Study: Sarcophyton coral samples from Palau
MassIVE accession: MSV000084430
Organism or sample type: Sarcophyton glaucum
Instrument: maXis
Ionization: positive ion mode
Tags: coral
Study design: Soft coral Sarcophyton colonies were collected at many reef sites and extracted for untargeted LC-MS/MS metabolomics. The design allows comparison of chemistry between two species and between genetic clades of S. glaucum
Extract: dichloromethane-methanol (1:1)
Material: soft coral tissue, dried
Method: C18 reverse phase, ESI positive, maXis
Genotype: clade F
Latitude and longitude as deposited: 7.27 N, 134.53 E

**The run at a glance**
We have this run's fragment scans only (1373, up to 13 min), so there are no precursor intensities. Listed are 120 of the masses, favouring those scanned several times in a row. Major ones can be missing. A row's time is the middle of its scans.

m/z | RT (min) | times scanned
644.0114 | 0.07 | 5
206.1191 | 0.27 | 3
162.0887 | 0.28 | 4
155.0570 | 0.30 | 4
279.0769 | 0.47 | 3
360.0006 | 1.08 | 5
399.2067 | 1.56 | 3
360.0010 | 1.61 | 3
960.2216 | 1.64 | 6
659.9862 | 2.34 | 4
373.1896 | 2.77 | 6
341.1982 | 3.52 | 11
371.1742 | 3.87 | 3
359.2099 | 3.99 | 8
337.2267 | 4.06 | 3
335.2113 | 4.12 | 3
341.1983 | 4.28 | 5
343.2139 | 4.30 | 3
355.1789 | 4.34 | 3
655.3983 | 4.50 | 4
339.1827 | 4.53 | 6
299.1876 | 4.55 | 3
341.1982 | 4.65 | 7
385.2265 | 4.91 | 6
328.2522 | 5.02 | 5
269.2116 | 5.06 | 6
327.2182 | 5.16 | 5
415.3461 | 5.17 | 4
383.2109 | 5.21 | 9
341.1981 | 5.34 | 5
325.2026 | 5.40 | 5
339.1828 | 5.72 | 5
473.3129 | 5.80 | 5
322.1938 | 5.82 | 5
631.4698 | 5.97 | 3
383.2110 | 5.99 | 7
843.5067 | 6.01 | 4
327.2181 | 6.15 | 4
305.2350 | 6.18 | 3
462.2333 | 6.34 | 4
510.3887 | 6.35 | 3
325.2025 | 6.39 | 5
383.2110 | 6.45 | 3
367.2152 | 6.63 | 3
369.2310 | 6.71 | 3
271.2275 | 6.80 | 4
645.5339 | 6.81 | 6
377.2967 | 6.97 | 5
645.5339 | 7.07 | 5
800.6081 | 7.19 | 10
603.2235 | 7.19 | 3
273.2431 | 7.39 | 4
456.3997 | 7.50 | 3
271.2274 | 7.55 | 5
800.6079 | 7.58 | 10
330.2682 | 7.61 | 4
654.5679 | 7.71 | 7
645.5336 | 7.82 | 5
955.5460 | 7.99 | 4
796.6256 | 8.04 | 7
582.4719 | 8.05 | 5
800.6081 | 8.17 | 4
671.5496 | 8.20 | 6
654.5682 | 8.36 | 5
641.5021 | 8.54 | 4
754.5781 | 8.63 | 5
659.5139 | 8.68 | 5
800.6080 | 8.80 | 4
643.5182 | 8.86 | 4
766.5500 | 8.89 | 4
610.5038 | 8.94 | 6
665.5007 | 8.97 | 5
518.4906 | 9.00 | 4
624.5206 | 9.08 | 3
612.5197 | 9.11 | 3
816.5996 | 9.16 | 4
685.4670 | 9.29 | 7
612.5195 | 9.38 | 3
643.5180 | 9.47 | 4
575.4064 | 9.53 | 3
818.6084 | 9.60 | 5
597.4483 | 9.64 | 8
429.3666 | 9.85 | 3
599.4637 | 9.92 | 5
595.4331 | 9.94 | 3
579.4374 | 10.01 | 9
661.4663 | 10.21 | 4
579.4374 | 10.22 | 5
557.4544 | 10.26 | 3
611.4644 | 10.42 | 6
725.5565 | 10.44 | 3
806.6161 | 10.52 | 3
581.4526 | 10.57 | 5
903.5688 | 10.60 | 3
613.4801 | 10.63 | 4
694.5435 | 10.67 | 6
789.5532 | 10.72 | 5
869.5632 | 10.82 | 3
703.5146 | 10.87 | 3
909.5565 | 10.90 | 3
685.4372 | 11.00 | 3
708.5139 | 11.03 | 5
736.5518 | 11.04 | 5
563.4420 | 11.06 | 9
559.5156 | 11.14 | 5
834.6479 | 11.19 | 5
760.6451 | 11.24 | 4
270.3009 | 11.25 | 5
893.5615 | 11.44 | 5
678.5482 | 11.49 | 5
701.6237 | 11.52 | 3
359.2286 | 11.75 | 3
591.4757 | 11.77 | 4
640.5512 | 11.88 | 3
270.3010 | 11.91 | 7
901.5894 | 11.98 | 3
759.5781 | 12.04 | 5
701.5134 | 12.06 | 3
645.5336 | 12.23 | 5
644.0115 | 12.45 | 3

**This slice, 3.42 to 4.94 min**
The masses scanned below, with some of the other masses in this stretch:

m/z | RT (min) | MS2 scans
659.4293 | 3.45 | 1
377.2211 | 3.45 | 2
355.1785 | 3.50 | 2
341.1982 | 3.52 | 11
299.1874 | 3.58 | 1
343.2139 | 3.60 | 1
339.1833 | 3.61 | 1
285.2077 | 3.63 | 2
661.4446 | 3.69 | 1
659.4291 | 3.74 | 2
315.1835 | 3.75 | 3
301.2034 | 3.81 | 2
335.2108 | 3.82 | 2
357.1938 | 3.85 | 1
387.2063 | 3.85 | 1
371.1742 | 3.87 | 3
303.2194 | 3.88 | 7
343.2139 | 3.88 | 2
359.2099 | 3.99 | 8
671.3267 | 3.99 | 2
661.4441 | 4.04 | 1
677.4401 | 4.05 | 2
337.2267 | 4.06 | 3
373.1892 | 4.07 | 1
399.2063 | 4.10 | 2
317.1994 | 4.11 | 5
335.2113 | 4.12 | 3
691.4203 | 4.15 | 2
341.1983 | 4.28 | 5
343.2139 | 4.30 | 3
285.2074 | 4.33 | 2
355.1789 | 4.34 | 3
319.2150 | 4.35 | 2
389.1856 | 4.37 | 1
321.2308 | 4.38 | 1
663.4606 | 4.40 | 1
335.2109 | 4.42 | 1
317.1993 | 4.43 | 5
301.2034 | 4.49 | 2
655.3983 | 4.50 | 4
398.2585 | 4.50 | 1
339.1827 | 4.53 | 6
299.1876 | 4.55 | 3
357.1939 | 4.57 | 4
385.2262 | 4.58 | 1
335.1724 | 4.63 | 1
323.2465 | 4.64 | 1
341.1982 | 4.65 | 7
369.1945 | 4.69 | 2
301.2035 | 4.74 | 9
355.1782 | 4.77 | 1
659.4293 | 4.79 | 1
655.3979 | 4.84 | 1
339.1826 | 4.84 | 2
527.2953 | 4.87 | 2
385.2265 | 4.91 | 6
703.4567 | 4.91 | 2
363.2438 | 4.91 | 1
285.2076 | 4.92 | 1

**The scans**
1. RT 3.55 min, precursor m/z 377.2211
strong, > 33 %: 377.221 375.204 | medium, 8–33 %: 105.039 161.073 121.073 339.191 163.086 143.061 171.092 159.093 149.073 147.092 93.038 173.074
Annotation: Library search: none. No formula scored well. By mass alone: 171.092 C11H11N2+, 147.092 C9H11N2+, 143.061 C9H7N2+.

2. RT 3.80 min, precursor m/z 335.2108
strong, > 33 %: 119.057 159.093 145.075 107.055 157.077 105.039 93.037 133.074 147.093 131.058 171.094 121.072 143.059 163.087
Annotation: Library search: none. No formula scored well. By mass alone: 157.077 C10H9N2+.

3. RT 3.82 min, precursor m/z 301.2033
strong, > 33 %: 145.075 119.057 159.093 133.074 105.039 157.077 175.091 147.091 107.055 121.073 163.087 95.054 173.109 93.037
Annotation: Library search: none. No formula scored well. By mass alone: 157.077 C10H9N2+, 147.091 C9H11N2+.

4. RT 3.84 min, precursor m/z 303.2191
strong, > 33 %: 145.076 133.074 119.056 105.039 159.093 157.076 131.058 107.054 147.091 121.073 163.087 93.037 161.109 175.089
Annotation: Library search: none. No formula scored well. By mass alone: 157.076 C10H9N2+, 147.091 C9H11N2+, 145.076 C9H9N2+.

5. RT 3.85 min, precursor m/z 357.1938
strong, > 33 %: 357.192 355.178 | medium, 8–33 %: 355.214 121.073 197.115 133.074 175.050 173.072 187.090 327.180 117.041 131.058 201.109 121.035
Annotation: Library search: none. No formula scored well.

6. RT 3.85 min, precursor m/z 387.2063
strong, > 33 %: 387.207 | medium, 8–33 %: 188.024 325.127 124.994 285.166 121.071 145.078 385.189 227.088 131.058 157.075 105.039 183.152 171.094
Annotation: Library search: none. No formula scored well.

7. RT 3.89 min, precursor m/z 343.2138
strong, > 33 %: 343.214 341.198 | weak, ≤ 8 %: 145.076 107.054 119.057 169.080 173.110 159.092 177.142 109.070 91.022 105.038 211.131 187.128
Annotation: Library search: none. Ranked ion formulas (unconfirmed): C19H27N4O2+, score 0.55. Top candidate: [M+H]+ of C19H26N4O2. Assuming C19H27N4O2+: peaks explained: 159.092 C10H11N2+, 145.076 C9H9N2+.

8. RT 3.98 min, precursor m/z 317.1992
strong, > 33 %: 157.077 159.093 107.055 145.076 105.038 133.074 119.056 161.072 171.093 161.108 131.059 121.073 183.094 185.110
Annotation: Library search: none. No formula scored well. By mass alone: 161.108 C10H13N2+, 145.076 C9H9N2+.

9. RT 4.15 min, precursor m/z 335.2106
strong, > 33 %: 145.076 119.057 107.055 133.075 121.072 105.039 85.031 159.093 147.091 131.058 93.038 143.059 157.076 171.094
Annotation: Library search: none. No formula scored well. By mass alone: 157.076 C10H9N2+, 147.091 C9H11N2+, 145.076 C9H9N2+.

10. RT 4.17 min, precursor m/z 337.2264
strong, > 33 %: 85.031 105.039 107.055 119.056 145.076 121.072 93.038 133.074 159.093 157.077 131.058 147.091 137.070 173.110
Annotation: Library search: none. No formula scored well. By mass alone: 157.077 C10H9N2+, 147.091 C9H11N2+, 145.076 C9H9N2+.

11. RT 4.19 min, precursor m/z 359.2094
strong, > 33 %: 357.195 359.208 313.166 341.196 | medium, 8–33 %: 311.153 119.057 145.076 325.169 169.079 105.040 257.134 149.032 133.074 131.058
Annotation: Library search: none. No formula scored well. By mass alone: 145.076 C9H9N2+.

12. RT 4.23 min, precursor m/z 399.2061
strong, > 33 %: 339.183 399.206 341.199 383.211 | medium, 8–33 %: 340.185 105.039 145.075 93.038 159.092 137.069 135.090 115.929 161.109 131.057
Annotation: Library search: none. No formula scored well. By mass alone: 159.092 C10H11N2+.

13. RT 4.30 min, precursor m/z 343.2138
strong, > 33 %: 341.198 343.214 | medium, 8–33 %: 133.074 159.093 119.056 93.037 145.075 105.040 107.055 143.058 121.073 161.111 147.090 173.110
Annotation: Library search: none. Ranked ion formulas (unconfirmed): C19H27N4O2+, score 0.10.

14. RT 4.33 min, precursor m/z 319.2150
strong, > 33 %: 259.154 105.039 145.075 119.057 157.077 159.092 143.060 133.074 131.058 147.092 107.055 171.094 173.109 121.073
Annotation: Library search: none. No formula scored well. By mass alone: 159.092 C10H11N2+, 147.092 C9H11N2+.

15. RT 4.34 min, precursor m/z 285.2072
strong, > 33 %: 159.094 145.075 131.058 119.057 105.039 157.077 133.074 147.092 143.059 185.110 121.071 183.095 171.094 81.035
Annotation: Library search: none. No formula scored well. By mass alone: 147.092 C9H11N2+, 145.075 C9H9N2+.

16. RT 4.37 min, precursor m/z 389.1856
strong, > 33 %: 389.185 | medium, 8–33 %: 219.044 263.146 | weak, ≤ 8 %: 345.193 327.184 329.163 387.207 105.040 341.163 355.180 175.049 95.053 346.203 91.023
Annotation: Tentative composition C24H25N2O3+. This scan alone may not settle the call.

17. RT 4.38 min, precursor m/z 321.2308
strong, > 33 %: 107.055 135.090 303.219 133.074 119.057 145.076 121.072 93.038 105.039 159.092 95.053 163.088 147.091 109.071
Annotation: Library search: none. No formula scored well. Precursor loses H2O to 303.219. By mass alone: 147.091 C9H11N2+, 145.076 C9H9N2+.

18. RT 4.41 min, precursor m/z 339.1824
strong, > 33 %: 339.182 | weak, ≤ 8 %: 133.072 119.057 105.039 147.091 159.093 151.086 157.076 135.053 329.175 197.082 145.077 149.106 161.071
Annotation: Tentative composition C19H23N4O2+. This scan alone may not settle the call.

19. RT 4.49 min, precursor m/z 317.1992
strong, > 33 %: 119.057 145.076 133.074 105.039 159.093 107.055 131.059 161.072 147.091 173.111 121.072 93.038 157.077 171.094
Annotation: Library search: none. No formula scored well. By mass alone: 145.076 C9H9N2+.

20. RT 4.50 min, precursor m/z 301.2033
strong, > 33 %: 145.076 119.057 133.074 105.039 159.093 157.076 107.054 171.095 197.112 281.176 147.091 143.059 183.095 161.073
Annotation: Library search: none. No formula scored well. By mass alone: 157.076 C10H9N2+, 145.076 C9H9N2+.

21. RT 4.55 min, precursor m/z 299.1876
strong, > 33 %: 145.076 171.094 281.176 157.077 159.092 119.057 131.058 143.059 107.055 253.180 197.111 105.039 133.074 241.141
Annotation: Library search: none. No formula scored well. Precursor loses H2O to 281.176. By mass alone: 157.077 C10H9N2+, 145.076 C9H9N2+.

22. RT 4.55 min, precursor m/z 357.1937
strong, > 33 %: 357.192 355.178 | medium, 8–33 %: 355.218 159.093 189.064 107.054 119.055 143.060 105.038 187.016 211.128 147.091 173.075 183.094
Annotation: Tentative composition C19H25N4O3+. This ion alone may not settle the call.

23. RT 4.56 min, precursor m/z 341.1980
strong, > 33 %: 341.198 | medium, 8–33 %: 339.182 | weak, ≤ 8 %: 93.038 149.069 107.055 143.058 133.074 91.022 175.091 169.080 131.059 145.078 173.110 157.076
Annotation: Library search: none. No formula scored well. By mass alone: 157.076 C10H9N2+.

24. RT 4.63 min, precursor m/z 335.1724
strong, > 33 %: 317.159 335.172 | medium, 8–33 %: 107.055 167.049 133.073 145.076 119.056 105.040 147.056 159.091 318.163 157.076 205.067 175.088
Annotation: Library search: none. No formula scored well. By mass alone: 159.091 C10H11N2+, 157.076 C10H9N2+, 145.076 C9H9N2+.

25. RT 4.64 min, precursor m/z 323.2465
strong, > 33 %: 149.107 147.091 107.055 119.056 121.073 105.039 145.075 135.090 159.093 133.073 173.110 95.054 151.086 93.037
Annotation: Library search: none. No formula scored well. By mass alone: 149.107 C9H13N2+.

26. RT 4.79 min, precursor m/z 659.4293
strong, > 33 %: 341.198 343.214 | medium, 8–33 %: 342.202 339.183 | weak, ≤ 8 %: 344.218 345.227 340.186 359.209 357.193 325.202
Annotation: Tentative composition C40H60NaO6+. This ion alone may not settle the call.

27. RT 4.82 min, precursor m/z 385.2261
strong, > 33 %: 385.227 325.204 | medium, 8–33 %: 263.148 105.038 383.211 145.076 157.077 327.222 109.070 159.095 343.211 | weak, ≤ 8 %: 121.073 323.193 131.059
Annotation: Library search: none. No formula scored well. Precursor loses C2H4O2 to 325.204. By mass alone: 145.076 C9H9N2+.

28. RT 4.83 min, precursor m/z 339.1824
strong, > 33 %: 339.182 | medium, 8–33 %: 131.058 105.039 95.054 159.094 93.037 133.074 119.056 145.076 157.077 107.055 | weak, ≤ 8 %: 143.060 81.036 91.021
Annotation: Tentative composition C18H27O6+. Possibly formed in the source.

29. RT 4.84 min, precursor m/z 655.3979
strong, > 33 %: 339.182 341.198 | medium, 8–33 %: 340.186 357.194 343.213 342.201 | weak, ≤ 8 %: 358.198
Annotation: Tentative composition C40H56NaO6+.

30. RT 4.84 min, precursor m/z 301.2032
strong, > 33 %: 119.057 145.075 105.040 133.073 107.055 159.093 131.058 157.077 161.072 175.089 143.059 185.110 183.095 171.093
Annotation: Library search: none. No formula scored well.

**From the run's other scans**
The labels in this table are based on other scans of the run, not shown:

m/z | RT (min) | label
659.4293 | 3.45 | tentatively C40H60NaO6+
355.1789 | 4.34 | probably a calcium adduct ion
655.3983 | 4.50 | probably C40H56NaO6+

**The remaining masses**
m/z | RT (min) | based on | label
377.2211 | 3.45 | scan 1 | no label
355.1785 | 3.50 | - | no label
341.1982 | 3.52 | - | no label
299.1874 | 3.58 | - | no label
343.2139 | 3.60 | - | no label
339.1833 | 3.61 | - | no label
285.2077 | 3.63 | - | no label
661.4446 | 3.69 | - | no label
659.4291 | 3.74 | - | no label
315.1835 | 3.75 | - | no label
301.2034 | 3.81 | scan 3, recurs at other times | no label (perhaps background, or a peak's tail)
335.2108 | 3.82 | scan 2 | no label
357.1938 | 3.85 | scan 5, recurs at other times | no label (perhaps background, or a peak's tail)
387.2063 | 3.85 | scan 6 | no label
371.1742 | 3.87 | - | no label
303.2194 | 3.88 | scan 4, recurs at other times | no label (perhaps background, or a peak's tail)
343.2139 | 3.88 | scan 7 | no label
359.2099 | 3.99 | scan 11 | no label
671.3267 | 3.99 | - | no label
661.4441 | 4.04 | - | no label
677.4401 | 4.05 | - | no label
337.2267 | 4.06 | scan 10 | no label
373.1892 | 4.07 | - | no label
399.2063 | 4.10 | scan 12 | no label
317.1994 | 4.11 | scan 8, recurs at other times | no label (perhaps background, or a peak's tail)
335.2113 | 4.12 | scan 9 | no label
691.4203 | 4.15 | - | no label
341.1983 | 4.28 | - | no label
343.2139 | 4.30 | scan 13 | no label
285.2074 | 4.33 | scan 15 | no label
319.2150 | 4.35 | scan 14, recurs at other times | no label (perhaps background, or a peak's tail)
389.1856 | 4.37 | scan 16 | tentatively C24H25N2O3+
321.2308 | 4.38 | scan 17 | no label
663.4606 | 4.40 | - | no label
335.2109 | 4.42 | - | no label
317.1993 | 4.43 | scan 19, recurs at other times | no label (perhaps background, or a peak's tail)
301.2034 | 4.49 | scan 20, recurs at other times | no label (perhaps background, or a peak's tail)
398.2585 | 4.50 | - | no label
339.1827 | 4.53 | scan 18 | tentatively C19H23N4O2+
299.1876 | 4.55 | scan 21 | no label
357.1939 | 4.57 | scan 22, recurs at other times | tentatively C19H25N4O3+ (perhaps background, or a peak's tail)
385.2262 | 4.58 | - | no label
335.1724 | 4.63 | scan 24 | no label
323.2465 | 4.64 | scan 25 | no label
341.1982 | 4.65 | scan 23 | no label
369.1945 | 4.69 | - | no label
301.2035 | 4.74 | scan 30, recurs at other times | no label (perhaps background, or a peak's tail)
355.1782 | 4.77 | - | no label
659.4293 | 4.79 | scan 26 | tentatively C40H60NaO6+
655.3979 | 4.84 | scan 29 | tentatively C40H56NaO6+
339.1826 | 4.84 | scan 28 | tentatively C18H27O6+
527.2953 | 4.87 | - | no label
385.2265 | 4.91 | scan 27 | no label
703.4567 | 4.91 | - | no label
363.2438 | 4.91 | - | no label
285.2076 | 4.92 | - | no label